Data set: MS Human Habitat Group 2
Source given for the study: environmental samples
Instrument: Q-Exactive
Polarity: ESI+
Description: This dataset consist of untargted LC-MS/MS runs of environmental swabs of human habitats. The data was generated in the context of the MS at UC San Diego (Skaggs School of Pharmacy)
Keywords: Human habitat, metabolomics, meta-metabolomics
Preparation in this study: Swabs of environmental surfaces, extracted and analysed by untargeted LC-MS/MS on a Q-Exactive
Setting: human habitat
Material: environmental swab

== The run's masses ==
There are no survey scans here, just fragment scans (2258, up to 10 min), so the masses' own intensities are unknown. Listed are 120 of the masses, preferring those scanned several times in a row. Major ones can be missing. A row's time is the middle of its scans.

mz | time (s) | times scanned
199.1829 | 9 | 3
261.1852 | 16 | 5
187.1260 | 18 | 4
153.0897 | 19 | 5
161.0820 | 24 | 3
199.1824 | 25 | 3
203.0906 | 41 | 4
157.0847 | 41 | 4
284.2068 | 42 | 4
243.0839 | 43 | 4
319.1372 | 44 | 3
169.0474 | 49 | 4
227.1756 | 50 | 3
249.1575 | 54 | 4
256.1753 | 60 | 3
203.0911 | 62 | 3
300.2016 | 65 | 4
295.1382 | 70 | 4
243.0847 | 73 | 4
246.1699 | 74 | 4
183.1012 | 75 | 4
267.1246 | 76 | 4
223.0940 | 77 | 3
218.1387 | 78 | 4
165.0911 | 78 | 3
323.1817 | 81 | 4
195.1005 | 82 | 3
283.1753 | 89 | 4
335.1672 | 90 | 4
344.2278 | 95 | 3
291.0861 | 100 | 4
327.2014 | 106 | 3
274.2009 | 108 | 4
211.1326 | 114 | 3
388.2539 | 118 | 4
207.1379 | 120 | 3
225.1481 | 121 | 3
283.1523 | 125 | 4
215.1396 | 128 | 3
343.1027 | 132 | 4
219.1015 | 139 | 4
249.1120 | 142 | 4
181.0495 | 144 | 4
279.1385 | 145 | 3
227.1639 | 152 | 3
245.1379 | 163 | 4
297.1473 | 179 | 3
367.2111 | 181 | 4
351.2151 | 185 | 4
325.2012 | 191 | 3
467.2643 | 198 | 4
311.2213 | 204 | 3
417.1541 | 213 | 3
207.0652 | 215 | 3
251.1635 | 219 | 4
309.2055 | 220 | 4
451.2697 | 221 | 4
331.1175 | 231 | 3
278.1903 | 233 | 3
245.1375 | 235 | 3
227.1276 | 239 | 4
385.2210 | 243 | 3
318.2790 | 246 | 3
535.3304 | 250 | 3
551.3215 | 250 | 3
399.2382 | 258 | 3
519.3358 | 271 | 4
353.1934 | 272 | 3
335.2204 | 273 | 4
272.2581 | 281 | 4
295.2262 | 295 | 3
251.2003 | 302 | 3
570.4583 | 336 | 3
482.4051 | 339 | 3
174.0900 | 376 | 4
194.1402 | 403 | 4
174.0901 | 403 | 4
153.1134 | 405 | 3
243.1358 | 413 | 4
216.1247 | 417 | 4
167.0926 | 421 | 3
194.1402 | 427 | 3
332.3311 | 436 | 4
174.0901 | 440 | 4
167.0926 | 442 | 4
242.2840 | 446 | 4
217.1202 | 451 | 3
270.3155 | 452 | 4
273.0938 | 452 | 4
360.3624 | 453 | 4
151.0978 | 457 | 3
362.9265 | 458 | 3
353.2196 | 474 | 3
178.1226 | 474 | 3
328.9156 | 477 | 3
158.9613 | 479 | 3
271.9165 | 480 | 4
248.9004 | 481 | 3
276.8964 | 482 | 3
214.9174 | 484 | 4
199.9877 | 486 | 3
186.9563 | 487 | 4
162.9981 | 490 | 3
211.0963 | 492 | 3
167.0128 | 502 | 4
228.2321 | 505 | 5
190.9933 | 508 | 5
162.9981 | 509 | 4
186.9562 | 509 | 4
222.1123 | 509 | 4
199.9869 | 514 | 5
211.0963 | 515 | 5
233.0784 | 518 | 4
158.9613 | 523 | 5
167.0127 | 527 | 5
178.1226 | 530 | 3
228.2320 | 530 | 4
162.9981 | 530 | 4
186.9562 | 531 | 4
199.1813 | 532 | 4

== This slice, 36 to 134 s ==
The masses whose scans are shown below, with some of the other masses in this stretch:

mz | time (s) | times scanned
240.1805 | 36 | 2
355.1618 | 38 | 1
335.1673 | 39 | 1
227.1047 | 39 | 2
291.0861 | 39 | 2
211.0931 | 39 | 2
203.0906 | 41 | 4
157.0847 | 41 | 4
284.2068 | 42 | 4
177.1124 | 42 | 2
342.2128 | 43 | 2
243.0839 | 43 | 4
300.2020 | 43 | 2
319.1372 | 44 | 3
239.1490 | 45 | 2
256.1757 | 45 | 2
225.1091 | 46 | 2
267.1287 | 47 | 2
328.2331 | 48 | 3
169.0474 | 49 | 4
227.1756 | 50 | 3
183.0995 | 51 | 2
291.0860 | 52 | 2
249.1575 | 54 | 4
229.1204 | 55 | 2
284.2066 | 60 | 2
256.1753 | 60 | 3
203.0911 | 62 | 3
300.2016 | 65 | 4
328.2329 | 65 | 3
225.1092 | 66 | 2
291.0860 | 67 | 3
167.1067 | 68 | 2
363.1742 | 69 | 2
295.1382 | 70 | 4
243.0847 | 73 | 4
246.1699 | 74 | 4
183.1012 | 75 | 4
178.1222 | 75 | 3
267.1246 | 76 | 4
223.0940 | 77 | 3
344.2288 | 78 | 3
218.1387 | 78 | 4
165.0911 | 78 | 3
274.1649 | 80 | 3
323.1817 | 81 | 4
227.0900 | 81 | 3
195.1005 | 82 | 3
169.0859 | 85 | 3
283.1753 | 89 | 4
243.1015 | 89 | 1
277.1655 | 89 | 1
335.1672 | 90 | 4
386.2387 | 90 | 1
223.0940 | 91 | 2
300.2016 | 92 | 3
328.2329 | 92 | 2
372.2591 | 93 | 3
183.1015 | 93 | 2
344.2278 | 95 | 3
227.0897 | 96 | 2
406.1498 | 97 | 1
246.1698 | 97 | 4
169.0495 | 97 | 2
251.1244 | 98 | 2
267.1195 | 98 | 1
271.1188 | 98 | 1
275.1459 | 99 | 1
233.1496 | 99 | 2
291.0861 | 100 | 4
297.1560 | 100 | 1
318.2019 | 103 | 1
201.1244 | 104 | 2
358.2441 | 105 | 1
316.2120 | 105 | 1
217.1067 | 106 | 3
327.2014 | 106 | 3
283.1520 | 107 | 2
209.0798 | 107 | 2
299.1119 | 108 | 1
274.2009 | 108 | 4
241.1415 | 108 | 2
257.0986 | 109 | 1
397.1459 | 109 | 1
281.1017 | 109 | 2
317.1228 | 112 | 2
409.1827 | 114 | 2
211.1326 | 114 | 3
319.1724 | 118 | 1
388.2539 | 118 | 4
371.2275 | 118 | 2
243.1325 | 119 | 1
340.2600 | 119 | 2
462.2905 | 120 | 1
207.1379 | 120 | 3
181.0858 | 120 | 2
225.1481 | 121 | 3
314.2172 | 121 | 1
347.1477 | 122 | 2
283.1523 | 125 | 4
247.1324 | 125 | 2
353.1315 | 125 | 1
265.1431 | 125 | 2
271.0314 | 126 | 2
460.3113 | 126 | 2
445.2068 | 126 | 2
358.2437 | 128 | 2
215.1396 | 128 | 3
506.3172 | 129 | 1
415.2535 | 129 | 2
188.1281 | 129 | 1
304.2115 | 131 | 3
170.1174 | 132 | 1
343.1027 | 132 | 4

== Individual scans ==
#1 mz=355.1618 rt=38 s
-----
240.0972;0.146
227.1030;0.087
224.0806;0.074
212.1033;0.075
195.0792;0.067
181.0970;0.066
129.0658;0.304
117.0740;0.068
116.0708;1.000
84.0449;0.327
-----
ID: C15H23N4O6+; most likely C15H22N4O6 as [M+H]+. No structure assigned.
Chance of each structure for C15H22N4O6 [M+H]+: 21% NC(=O)CCC(NC(=O)C1CCC(=O)N1)C(=O)N1CCCC1C(=O)O (in silico); 79% something else
Fragment ions: 84.0449 C4H6NO+; 116.0708 C5H10NO2+; 129.0658 C5H9N2O2+; 181.0970 C9H13N2O2+ (loss of C6H10N2O4); 212.1033 C9H14N3O3+ (loss of C6H9NO3); 227.1030 C10H15N2O4+ (loss of C5H8N2O2); 240.0972 C10H14N3O4+ (loss of C5H9NO2)

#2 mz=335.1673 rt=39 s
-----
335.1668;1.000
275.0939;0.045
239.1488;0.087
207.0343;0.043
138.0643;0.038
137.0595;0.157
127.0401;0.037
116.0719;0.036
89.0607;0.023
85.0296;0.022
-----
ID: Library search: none. No confident formula. Fragments with one fitting formula: 89.0607 C4H9O2+.

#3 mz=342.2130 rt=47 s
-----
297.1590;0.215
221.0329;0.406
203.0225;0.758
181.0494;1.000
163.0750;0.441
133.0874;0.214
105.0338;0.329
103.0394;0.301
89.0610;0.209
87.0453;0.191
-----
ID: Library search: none. No confident formula. Fragments with one fitting formula: 103.0394 C4H7O3+.

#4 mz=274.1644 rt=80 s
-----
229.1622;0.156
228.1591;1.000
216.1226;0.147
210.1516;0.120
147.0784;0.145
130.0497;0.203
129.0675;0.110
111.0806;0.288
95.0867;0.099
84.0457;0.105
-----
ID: C13H24NO5+; most likely C13H23NO5 as [M+H]+. No structure assigned.
Fragment ions: 111.0806 C7H11O+ (loss of C6H13NO4); 130.0497 C5H8NO3+ (loss of C8H16O2); 216.1226 C10H18NO4+ (loss of C3H6O); 228.1591 C12H22NO3+ (loss of CH2O2)

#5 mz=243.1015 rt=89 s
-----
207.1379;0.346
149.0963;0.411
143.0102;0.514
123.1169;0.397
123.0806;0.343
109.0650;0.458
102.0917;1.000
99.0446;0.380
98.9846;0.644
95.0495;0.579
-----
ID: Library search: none. No confident formula. Fragments with one fitting formula: 102.0917 C5H12NO+, 99.0446 C5H7O2+, 95.0495 C6H7O+.

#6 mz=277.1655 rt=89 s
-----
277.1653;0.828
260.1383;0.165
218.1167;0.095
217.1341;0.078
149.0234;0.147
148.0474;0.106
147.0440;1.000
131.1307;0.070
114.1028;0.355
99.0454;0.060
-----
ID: Tentative: Coumaroyl agmatine (C14H20N4O2, [M+H]+), N(CCCCNC(=O)C=Cc1ccc(O)cc1)=C(N)N, or a close isomer.
Fragment ions: 114.1028 C5H12N3+ (loss of C9H9NO2); 147.0440 C9H7O2+ (loss of C5H14N4); 217.1341 C13H17N2O+ (loss of CH4N2O); 260.1383 C14H18N3O2+ (loss of NH3); 277.1653 C14H21N4O2+ precursor

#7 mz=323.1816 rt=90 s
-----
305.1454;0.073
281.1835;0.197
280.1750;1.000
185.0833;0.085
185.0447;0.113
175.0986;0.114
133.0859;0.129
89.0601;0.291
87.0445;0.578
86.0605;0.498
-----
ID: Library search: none. Tentative formulas, best first: C13H27N2O7+ 0.14. Neutral losses: HNCO to 280.1750. Fragments with one fitting formula: 89.0601 C4H9O2+, 87.0445 C4H7O2+, 86.0605 C4H8NO+. Possible markers: 89.0601 (polyethylene glycol unit).

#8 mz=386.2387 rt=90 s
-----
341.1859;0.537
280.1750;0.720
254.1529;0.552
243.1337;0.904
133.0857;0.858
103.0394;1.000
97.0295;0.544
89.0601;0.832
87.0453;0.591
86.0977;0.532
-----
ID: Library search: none. No confident formula. Fragments with one fitting formula: 103.0394 C4H7O3+, 89.0601 C4H9O2+. Possible markers: 89.0601 (polyethylene glycol unit).

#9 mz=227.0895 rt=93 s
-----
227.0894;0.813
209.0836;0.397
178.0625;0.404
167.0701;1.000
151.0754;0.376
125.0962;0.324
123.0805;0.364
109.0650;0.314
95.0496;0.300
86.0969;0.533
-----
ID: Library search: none. No confident formula.

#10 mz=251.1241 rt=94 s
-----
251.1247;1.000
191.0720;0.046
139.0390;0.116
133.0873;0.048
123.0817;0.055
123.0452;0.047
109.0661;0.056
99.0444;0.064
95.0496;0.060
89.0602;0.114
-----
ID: C12H20NaO4+; most likely C12H20O4 as [M+Na]+. No structure assigned.

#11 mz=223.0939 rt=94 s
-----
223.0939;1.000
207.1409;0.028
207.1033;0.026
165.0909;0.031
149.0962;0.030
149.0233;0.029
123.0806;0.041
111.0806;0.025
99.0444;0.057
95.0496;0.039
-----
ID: Best ion formula, uncertain: C10H16NaO4+.

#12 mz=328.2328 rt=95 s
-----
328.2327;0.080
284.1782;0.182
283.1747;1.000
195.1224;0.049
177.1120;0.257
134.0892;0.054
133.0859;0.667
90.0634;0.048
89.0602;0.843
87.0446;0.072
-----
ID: [M+NH4]+ of C14H30O7; best candidate, uncertain: CCOCCOCCOCCOCCOCCOCCO.
Chance of each structure for C14H30O7 [M+NH4]+: 62% CCOCCOCCOCCOCCOCCOCCO; 38% something else
Fragment ions: 87.0446 C4H7O2+; 89.0602 C4H9O2+; 133.0859 C6H13O3+; 177.1120 C8H17O4+; 195.1224 C8H19O5+ (loss of C6H15NO2); 283.1747 C12H27O7+ (loss of C2H7N); 328.2327 C14H34NO7+ precursor

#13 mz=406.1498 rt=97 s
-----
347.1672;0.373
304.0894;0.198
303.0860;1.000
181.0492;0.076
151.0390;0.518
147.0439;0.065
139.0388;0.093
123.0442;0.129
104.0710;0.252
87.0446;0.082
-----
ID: C20H24NO8+; most likely C20H23NO8 as [M+H]+. No structure assigned.
Chance of each structure for C20H23NO8 [M+H]+: 14% O=C(O)CCCNCc1c(O)cc(O)c2c1OC(c1ccc(O)c(O)c1)C(O)C2 (in silico); 86% something else
Fragment ions: 87.0446 C4H7O2+; 104.0710 C4H10NO2+; 123.0442 C7H7O2+; 139.0388 C7H7O3+; 147.0439 C9H7O2+; 151.0390 C8H7O3+; 181.0492 C9H9O4+; 303.0860 C16H15O6+ (loss of C4H9NO2)

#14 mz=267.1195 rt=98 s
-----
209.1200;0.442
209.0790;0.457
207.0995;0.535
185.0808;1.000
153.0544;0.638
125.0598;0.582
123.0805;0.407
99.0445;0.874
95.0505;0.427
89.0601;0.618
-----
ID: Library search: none. No confident formula. Neutral losses: C2H4O2 to 207.0995. Fragments with one fitting formula: 99.0445 C5H7O2+, 89.0601 C4H9O2+. Possible markers: 89.0601 (polyethylene glycol unit).

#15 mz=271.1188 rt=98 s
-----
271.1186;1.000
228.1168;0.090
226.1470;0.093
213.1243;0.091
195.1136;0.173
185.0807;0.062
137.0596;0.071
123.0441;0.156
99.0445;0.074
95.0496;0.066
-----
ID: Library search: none. No confident formula. Fragments with one fitting formula: 99.0445 C5H7O2+, 95.0496 C6H7O+.

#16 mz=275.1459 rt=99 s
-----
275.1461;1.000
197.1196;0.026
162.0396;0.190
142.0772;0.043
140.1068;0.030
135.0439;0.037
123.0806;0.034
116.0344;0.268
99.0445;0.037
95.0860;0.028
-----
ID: Best ion formula, uncertain: C11H24NaO6+. Another ion of the same compound would help confirm this.

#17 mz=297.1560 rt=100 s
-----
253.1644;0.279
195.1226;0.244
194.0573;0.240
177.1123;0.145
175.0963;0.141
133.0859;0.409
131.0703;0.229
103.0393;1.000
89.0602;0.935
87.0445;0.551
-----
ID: Probably not a sample metabolite as such: magnesium adduct ion, MgC17H23NO2+.

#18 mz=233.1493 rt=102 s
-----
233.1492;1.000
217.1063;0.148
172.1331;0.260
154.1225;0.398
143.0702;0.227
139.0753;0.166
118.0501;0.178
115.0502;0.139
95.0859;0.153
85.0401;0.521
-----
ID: Ion formula C10H21N2O4+; adduct and structure open.
Fragment ions: 85.0401 C3H5N2O+ (loss of C7H16O3); 95.0859 C7H11+ (loss of C3H10N2O4); 115.0502 C4H7N2O2+ (loss of C6H14O2); 118.0501 C4H8NO3+ (loss of C6H13NO); 139.0753 C8H11O2+; 143.0702 C7H11O3+ (loss of C3H10N2O); 154.1225 C9H16NO+ (loss of CH5NO3); 172.1331 C9H18NO2+ (loss of CH3NO2); 233.1492 C10H21N2O4+ precursor

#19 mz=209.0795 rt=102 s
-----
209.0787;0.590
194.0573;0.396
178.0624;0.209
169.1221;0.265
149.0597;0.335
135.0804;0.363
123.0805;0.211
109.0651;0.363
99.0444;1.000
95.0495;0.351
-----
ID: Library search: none. Tentative formulas, best first: C11H13O4+ 0.34. Neutral losses: C2H4O2 to 149.0597. Fragments with one fitting formula: 99.0444 C5H7O2+, 95.0495 C6H7O+.

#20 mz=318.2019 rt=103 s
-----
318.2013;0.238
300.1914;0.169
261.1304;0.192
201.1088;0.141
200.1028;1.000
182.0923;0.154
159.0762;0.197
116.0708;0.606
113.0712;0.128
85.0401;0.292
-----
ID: Best ion formula, uncertain: C14H28N3O5+.
Fragment ions: 85.0401 C3H5N2O+; 113.0712 C5H9N2O+; 116.0708 C5H10NO2+; 159.0762 C6H11N2O3+ (loss of C8H17NO2); 200.1028 C8H14N3O3+ (loss of C6H14O2); 300.1914 C14H26N3O4+ (loss of H2O); 318.2013 C14H28N3O5+ precursor

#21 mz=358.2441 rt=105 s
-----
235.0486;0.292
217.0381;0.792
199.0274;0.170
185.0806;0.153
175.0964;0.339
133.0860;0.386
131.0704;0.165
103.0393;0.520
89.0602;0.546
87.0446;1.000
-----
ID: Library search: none. No confident formula. Fragments with one fitting formula: 103.0393 C4H7O3+, 89.0602 C4H9O2+, 87.0446 C4H7O2+. Possible markers: 89.0602 (polyethylene glycol unit).

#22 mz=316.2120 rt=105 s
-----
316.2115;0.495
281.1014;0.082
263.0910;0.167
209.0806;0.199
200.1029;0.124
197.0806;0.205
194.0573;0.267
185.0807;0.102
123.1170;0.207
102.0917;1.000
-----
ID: C16H30NO5+; most likely C16H29NO5 as [M+H]+. No structure assigned.
Chance of each structure for C16H29NO5 [M+H]+: 13% COC(=O)CCC(=O)OCCN1C(C)(C)CC(O)CC1(C)C; 87% something else
Fragment ions: 102.0917 C5H12NO+; 123.1170 C9H15+ (loss of C7H15NO5); 185.0807 C9H13O4+ (loss of C7H17NO); 316.2115 C16H30NO5+ precursor

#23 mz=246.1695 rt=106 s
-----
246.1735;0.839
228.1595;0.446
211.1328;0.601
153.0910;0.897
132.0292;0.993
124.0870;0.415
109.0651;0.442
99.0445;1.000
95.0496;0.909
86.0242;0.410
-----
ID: This mass peaks at the same time as that of scan 10, and the two masses fit one molecule, C12H20O4, as [M+Na]+ there and [M+NH4]+ here. Without that clue: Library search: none. No confident formula. Neutral losses: H2O to 228.1595, H2O + NH3 to 211.1328. Fragments with one fitting formula: 99.0445 C5H7O2+, 86.0242 C3H4NO2+.

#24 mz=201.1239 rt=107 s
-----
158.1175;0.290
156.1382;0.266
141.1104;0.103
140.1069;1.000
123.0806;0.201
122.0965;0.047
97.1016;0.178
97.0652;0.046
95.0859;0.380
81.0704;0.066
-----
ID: Best ion formula, uncertain: C9H17N2O3+. This spectrum alone may not be enough to confirm it.
Fragment ions: 81.0704 C6H9+ (loss of C3H8N2O3); 95.0859 C7H11+ (loss of C2H6N2O3); 97.0652 C6H9O+ (loss of C3H8N2O2); 97.1016 C7H13+ (loss of C2H4N2O3); 122.0965 C8H12N+ (loss of CH5NO3); 140.1069 C8H14NO+ (loss of CH3NO2); 158.1175 C8H16NO2+ (loss of HNCO)

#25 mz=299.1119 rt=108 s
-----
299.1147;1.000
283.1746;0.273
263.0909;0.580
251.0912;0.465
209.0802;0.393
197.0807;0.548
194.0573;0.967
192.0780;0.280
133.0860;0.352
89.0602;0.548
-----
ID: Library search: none. No confident formula. Neutral losses: 2 H2O to 263.0909. Fragments with one fitting formula: 89.0602 C4H9O2+. Possible markers: 89.0602 (polyethylene glycol unit).

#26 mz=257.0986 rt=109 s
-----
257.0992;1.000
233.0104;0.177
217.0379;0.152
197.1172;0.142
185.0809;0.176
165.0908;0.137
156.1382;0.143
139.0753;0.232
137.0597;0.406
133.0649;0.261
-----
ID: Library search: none. No confident formula.

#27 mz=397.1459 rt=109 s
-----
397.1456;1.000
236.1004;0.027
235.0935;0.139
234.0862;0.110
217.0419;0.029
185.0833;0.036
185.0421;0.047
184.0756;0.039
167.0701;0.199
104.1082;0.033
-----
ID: C17H26NaO9+; most likely C17H26O9 as [M+Na]+. No structure assigned.
Chance of each structure for C17H26O9 [M+Na]+: 25% Dihydrosyringin, COc1cc(CCCO)cc(OC)c1OC1OC(CO)C(O)C(O)C1O; 75% something else
Fragment ions: 167.0701 C9H11O3+; 185.0421 C6H10NaO5+; 234.0862 C11H15NaO4+•; 235.0935 C11H16NaO4+ (loss of C6H10O5); 397.1456 C17H26NaO9+ precursor

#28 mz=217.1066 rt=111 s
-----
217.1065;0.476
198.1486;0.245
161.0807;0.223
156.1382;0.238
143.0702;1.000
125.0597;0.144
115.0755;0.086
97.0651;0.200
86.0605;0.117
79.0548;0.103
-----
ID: C10H17O5+; most likely C10H16O5 as [M+H]+. No structure assigned.
Fragment ions: 79.0548 C6H7+ (loss of C4H10O5); 97.0651 C6H9O+ (loss of C4H8O4); 115.0755 C6H11O2+ (loss of C4H6O3); 125.0597 C7H9O2+ (loss of C3H8O3); 143.0702 C7H11O3+ (loss of C3H6O2); 161.0807 C7H13O4+ (loss of C3H4O); 217.1065 C10H17O5+ precursor

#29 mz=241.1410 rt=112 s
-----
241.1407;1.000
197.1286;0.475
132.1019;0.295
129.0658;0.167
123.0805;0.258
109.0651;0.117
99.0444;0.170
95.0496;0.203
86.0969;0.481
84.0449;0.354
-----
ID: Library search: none. No confident formula. Fragments with one fitting formula: 86.0969 C5H12N+. Possible markers: 86.0969 (leucine or isoleucine immonium).

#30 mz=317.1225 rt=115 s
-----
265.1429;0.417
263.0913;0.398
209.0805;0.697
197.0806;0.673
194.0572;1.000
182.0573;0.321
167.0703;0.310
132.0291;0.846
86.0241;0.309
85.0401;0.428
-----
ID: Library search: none. No confident formula. Neutral losses: 3 H2O to 263.0913. Fragments with one fitting formula: 86.0241 C3H4NO2+, 85.0401 C3H5N2O+.

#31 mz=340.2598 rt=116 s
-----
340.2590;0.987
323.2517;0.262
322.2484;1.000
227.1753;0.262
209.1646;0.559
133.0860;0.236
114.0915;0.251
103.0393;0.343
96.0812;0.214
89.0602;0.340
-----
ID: C18H34N3O3+; most likely C18H33N3O3 as [M+H]+. No structure assigned.
Chance of each structure: 47% O=C1CCCCCNC(=O)CCCCCNC(=O)CCCCCN1 as [M+H]+; 9% 6-[6-(6-aminohexanoylamino)hexanoylamino]hexanoic acid, NCCCCCC(=O)NCCCCCC(=O)NCCCCCC(=O)O as [M+H-H2O]+; 44% something else
Fragment ions: 96.0812 C6H10N+; 103.0393 C4H7O3+; 114.0915 C6H12NO+; 209.1646 C12H21N2O+ (loss of C6H13NO2); 227.1753 C12H23N2O2+ (loss of C6H11NO); 322.2484 C18H32N3O2+ (loss of H2O); 340.2590 C18H34N3O3+ precursor

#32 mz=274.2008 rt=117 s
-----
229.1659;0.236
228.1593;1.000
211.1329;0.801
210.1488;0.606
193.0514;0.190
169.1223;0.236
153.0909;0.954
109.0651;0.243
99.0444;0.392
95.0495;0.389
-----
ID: Best ion formula, uncertain: C14H28NO4+. This scan alone may not settle the call.
Fragment ions: 95.0495 C6H7O+; 99.0444 C5H7O2+ (loss of C9H21NO2); 109.0651 C7H9O+; 169.1223 C10H17O2+ (loss of C4H11NO2); 210.1488 C12H20NO2+; 211.1329 C12H19O3+; 228.1593 C12H22NO3+ (loss of C2H6O)

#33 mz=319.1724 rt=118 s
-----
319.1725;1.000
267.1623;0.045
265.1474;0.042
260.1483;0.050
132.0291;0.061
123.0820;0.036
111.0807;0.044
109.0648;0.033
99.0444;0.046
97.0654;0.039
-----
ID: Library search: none. No confident formula. Fragments with one fitting formula: 111.0807 C7H11O+, 99.0444 C5H7O2+, 97.0654 C6H9O+.

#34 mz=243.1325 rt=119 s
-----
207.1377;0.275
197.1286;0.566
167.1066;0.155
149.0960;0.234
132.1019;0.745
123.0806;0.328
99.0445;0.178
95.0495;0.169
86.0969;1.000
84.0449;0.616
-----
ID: C11H19N2O4+; most likely C11H18N2O4 as [M+H]+. No structure assigned.
Chance of each structure for C11H18N2O4 [M+H]+: 13% Pyroglutamylleucine, CC(C)CC(NC(=O)C1CCC(=O)N1)C(=O)O; 3% CC(C)CC1NC(=O)C(CCC(=O)O)NC1=O; 84% something else
Fragment ions: 84.0449 C4H6NO+ (loss of C7H13NO3); 86.0969 C5H12N+ (loss of C6H7NO4); 95.0495 C6H7O+ (loss of C5H12N2O3); 99.0445 C5H7O2+ (loss of C6H12N2O2); 132.1019 C6H14NO2+ (loss of C5H5NO2); 149.0960 C10H13O+ (loss of CH6N2O3); 167.1066 C10H15O2+ (loss of CH4N2O2); 197.1286 C10H17N2O2+ (loss of CH2O2)

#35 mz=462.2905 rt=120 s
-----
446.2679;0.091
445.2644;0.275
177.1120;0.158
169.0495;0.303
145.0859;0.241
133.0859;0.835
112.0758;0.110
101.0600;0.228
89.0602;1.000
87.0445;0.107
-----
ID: C19H44NO11+; most likely C19H40O11 as [M+NH4]+. No structure assigned.
Fragment ions: 87.0445 C4H7O2+; 89.0602 C4H9O2+; 101.0600 C5H9O2+; 133.0859 C6H13O3+; 145.0859 C7H13O3+; 169.0495 C8H9O4+; 177.1120 C8H17O4+; 445.2644 C19H41O11+ (loss of NH3)

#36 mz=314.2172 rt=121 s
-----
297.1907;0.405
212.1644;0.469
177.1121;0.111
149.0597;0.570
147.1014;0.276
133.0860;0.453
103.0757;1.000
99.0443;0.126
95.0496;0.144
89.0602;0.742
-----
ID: Ion formula C13H32NO7+; adduct and structure open.
Fragment ions: 89.0602 C4H9O2+; 95.0496 C6H7O+; 99.0443 C5H7O2+; 103.0757 C5H11O2+; 133.0860 C6H13O3+; 147.1014 C7H15O3+; 149.0597 C9H9O2+; 212.1644 C12H22NO2+; 297.1907 C13H29O7+ (loss of NH3)

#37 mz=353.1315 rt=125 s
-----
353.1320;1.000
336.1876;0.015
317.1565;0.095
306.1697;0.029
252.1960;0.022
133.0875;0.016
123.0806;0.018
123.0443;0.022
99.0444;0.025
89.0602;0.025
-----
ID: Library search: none. No confident formula. Neutral losses: HCl to 317.1565. Fragments with one fitting formula: 99.0444 C5H7O2+, 89.0602 C4H9O2+. Possible markers: 89.0602 (polyethylene glycol unit).

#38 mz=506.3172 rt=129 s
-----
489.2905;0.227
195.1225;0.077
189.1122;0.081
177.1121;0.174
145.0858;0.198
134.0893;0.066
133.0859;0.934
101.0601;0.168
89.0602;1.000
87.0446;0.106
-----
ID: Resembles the [M+NH4]+ spectrum of undecaethylene glycol (OCCOCCOCCOCCOCCOCCOCCOCCOCCOCCOCCO, m/z 520.3328); the precursor differs by -CH2. Formula C21H44O12, [M+NH4]+. The link is tentative.
Fragment ions: 87.0446 C4H7O2+; 89.0602 C4H9O2+; 133.0859 C6H13O3+; 177.1121 C8H17O4+; 489.2905 C21H45O12+ (loss of NH3)

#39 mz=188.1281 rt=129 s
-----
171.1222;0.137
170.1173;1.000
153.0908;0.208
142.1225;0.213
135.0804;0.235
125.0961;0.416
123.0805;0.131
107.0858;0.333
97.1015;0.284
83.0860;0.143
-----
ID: [M+H]+ of C9H17NO3; best candidate, uncertain: 9-amino-9-oxononanoic acid, NC(=O)CCCCCCCC(=O)O. Class: Fatty Acyls.
Chance of each structure for C9H17NO3 [M+H]+: 51% 9-amino-9-oxononanoic acid, NC(=O)CCCCCCCC(=O)O; 7% 8-amino-7-oxononanoic acid, CC(N)C(=O)CCCCCC(=O)O; 5% 8-amino-2-methyl-8-oxooctanoic acid, CC(CCCCCC(N)=O)C(=O)O; 37% something else
Fragment ions: 83.0860 C6H11+ (loss of C3H7NO3); 97.1015 C7H13+ (loss of C2H5NO3); 107.0858 C8H11+; 142.1225 C8H16NO+ (loss of CH2O2); 153.0908 C9H13O2+ (loss of H2O + NH3); 170.1173 C9H16NO2+ (loss of H2O)

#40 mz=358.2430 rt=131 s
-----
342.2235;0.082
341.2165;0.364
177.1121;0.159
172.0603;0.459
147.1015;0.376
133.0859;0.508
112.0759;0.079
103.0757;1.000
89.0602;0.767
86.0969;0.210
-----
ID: Ion formula C15H36NO8+; adduct and structure open.
Fragment ions: 89.0602 C4H9O2+; 103.0757 C5H11O2+; 133.0859 C6H13O3+; 147.1015 C7H15O3+; 172.0603 C7H10NO4+; 177.1121 C8H17O4+; 341.2165 C15H33O8+ (loss of NH3)

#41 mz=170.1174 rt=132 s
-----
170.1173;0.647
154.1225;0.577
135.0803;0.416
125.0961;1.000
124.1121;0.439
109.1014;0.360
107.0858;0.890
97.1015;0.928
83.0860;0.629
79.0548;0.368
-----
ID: Appears at about the same time as scan 39, and together they fit one molecule, C9H17NO3, as [M+H]+ there and [M+H-H2O]+ here. That would make the ion C9H16NO2+.
Fragment ions: 79.0548 C6H7+ (loss of C3H9NO2); 83.0860 C6H11+ (loss of C3H5NO2); 97.1015 C7H13+ (loss of C2H3NO2); 107.0858 C8H11+ (loss of CH5NO2); 109.1014 C8H13+ (loss of CH3NO2); 124.1121 C8H14N+ (loss of CH2O2); 170.1173 C9H16NO2+ precursor

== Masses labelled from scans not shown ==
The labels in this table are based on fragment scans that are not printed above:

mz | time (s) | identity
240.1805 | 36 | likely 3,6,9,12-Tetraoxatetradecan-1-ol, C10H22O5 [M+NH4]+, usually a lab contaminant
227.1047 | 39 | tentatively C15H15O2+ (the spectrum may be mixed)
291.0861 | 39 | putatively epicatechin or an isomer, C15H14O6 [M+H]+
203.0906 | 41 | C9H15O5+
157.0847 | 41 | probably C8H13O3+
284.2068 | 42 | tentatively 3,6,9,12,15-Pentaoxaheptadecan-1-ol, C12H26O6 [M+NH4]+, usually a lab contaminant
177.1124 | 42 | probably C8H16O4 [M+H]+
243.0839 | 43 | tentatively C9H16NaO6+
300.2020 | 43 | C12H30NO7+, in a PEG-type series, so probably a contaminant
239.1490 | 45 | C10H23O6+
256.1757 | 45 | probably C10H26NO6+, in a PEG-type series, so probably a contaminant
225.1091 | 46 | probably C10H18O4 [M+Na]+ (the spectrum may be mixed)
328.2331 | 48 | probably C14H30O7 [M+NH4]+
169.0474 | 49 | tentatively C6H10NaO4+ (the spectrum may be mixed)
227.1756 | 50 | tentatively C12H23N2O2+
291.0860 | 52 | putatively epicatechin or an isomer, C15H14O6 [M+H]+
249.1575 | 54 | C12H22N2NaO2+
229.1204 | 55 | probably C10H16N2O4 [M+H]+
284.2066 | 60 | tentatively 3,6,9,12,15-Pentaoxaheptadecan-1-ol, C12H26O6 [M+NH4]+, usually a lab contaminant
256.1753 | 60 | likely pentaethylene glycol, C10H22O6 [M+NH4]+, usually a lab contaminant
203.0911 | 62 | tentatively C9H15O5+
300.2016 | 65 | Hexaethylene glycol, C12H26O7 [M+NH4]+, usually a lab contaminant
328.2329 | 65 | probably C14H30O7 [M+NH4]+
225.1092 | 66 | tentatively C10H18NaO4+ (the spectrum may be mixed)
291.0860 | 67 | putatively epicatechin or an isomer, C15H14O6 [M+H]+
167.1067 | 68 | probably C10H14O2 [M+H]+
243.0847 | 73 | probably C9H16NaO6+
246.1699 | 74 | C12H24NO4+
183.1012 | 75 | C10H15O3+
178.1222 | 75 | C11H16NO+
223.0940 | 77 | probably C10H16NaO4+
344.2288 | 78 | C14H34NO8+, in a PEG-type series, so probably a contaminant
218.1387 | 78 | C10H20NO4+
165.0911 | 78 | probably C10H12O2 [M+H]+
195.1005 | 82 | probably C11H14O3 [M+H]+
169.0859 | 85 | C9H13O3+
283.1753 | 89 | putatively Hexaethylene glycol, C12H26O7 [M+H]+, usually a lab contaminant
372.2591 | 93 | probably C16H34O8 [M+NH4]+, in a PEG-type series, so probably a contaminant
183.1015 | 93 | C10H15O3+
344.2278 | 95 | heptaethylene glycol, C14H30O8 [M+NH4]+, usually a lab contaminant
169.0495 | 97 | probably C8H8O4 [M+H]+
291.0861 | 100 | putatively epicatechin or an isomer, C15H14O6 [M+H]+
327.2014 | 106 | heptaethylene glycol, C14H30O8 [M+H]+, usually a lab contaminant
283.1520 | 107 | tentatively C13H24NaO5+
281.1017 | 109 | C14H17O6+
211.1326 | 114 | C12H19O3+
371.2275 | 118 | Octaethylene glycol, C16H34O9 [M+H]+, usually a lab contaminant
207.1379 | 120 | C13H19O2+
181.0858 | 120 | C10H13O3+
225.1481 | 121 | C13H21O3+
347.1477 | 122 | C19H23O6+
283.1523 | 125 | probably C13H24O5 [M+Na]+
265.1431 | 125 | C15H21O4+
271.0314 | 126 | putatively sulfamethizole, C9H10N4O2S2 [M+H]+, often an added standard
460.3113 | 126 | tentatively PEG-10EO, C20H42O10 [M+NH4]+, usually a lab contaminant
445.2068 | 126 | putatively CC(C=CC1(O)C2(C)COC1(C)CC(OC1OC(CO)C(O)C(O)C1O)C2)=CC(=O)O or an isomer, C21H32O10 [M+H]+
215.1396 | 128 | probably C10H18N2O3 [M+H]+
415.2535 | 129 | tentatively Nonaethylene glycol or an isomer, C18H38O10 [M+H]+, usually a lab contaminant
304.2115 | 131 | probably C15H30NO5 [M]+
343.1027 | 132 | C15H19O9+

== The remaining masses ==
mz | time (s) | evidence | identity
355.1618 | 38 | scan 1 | probably C15H22N4O6 [M+H]+
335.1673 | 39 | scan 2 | not assigned
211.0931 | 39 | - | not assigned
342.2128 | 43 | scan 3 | not assigned
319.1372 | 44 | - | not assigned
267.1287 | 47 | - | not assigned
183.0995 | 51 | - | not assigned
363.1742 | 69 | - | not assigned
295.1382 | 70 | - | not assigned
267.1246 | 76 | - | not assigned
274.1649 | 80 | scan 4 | probably C13H23NO5 [M+H]+
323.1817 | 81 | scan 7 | not assigned
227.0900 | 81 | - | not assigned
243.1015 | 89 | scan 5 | not assigned
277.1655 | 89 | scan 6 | tentatively Coumaroyl agmatine or an isomer, C14H20N4O2 [M+H]+
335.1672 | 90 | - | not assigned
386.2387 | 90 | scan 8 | not assigned
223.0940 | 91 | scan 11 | tentatively C10H16NaO4+
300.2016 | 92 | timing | probably [M+NH4]+ of the molecule that gives 283.1753 (putatively Hexaethylene glycol), usually a lab contaminant
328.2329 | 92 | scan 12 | tentatively CCOCCOCCOCCOCCOCCOCCO, C14H30O7 [M+NH4]+, usually a lab contaminant
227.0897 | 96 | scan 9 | not assigned
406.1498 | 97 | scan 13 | probably C20H23NO8 [M+H]+
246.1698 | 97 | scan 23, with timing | probably [M+NH4]+ of the molecule that gives 251.1244 (C12H20O4)
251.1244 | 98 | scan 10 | probably C12H20O4 [M+Na]+
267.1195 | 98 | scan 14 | not assigned
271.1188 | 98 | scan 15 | not assigned
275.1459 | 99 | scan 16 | tentatively C11H24NaO6+
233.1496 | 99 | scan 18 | C10H21N2O4+
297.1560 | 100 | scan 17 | probably a magnesium adduct ion
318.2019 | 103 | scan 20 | tentatively C14H28N3O5+
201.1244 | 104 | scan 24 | tentatively C9H17N2O3+
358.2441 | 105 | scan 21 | not assigned
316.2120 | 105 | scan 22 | probably C16H29NO5 [M+H]+
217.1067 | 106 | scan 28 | probably C10H16O5 [M+H]+
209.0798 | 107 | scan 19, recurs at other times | not assigned (perhaps background, or a peak's tail)
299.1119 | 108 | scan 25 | not assigned
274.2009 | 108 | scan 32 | tentatively C14H28NO4+
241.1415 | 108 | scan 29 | not assigned
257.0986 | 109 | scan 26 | not assigned
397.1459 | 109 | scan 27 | probably C17H26O9 [M+Na]+
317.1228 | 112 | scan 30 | not assigned
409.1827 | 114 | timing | probably [M+K]+ of the molecule that gives 371.2275 (Octaethylene glycol), usually a lab contaminant
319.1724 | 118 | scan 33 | not assigned
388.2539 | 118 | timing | probably [M+NH4]+ of the molecule that gives 371.2275 (Octaethylene glycol), usually a lab contaminant
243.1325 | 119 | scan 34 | probably C11H18N2O4 [M+H]+
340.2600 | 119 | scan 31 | probably C18H33N3O3 [M+H]+
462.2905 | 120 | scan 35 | probably C19H40O11 [M+NH4]+
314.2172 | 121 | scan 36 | C13H32NO7+
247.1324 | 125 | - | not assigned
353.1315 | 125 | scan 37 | not assigned
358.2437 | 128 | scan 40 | C15H36NO8+
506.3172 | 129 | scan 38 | probably C21H44O12 [M+NH4]+
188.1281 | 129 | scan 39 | tentatively 9-amino-9-oxononanoic acid, C9H17NO3 [M+H]+
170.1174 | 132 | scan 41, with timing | probably [M+H-H2O]+ of the molecule that gives 188.1281 (tentatively 9-amino-9-oxononanoic acid)

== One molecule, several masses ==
- At 89 s, 2 masses probably come from one molecule, putatively Hexaethylene glycol (C12H26O7), usually a lab contaminant: 283.1753 [M+H]+ and 300.2016 [M+NH4]+.
- At 98 s, 2 masses probably come from one molecule, C12H20O4: 251.1244 [M+Na]+ and 246.1698 [M+NH4]+.
- At 118 s, 3 masses probably come from one molecule, Octaethylene glycol (C16H34O9), usually a lab contaminant: 371.2275 [M+H]+, 388.2539 [M+NH4]+ and 409.1827 [M+K]+.
- At 129 s, 2 masses probably come from one molecule, tentatively 9-amino-9-oxononanoic acid (C9H17NO3): 188.1281 [M+H]+ and 170.1174 [M+H-H2O]+.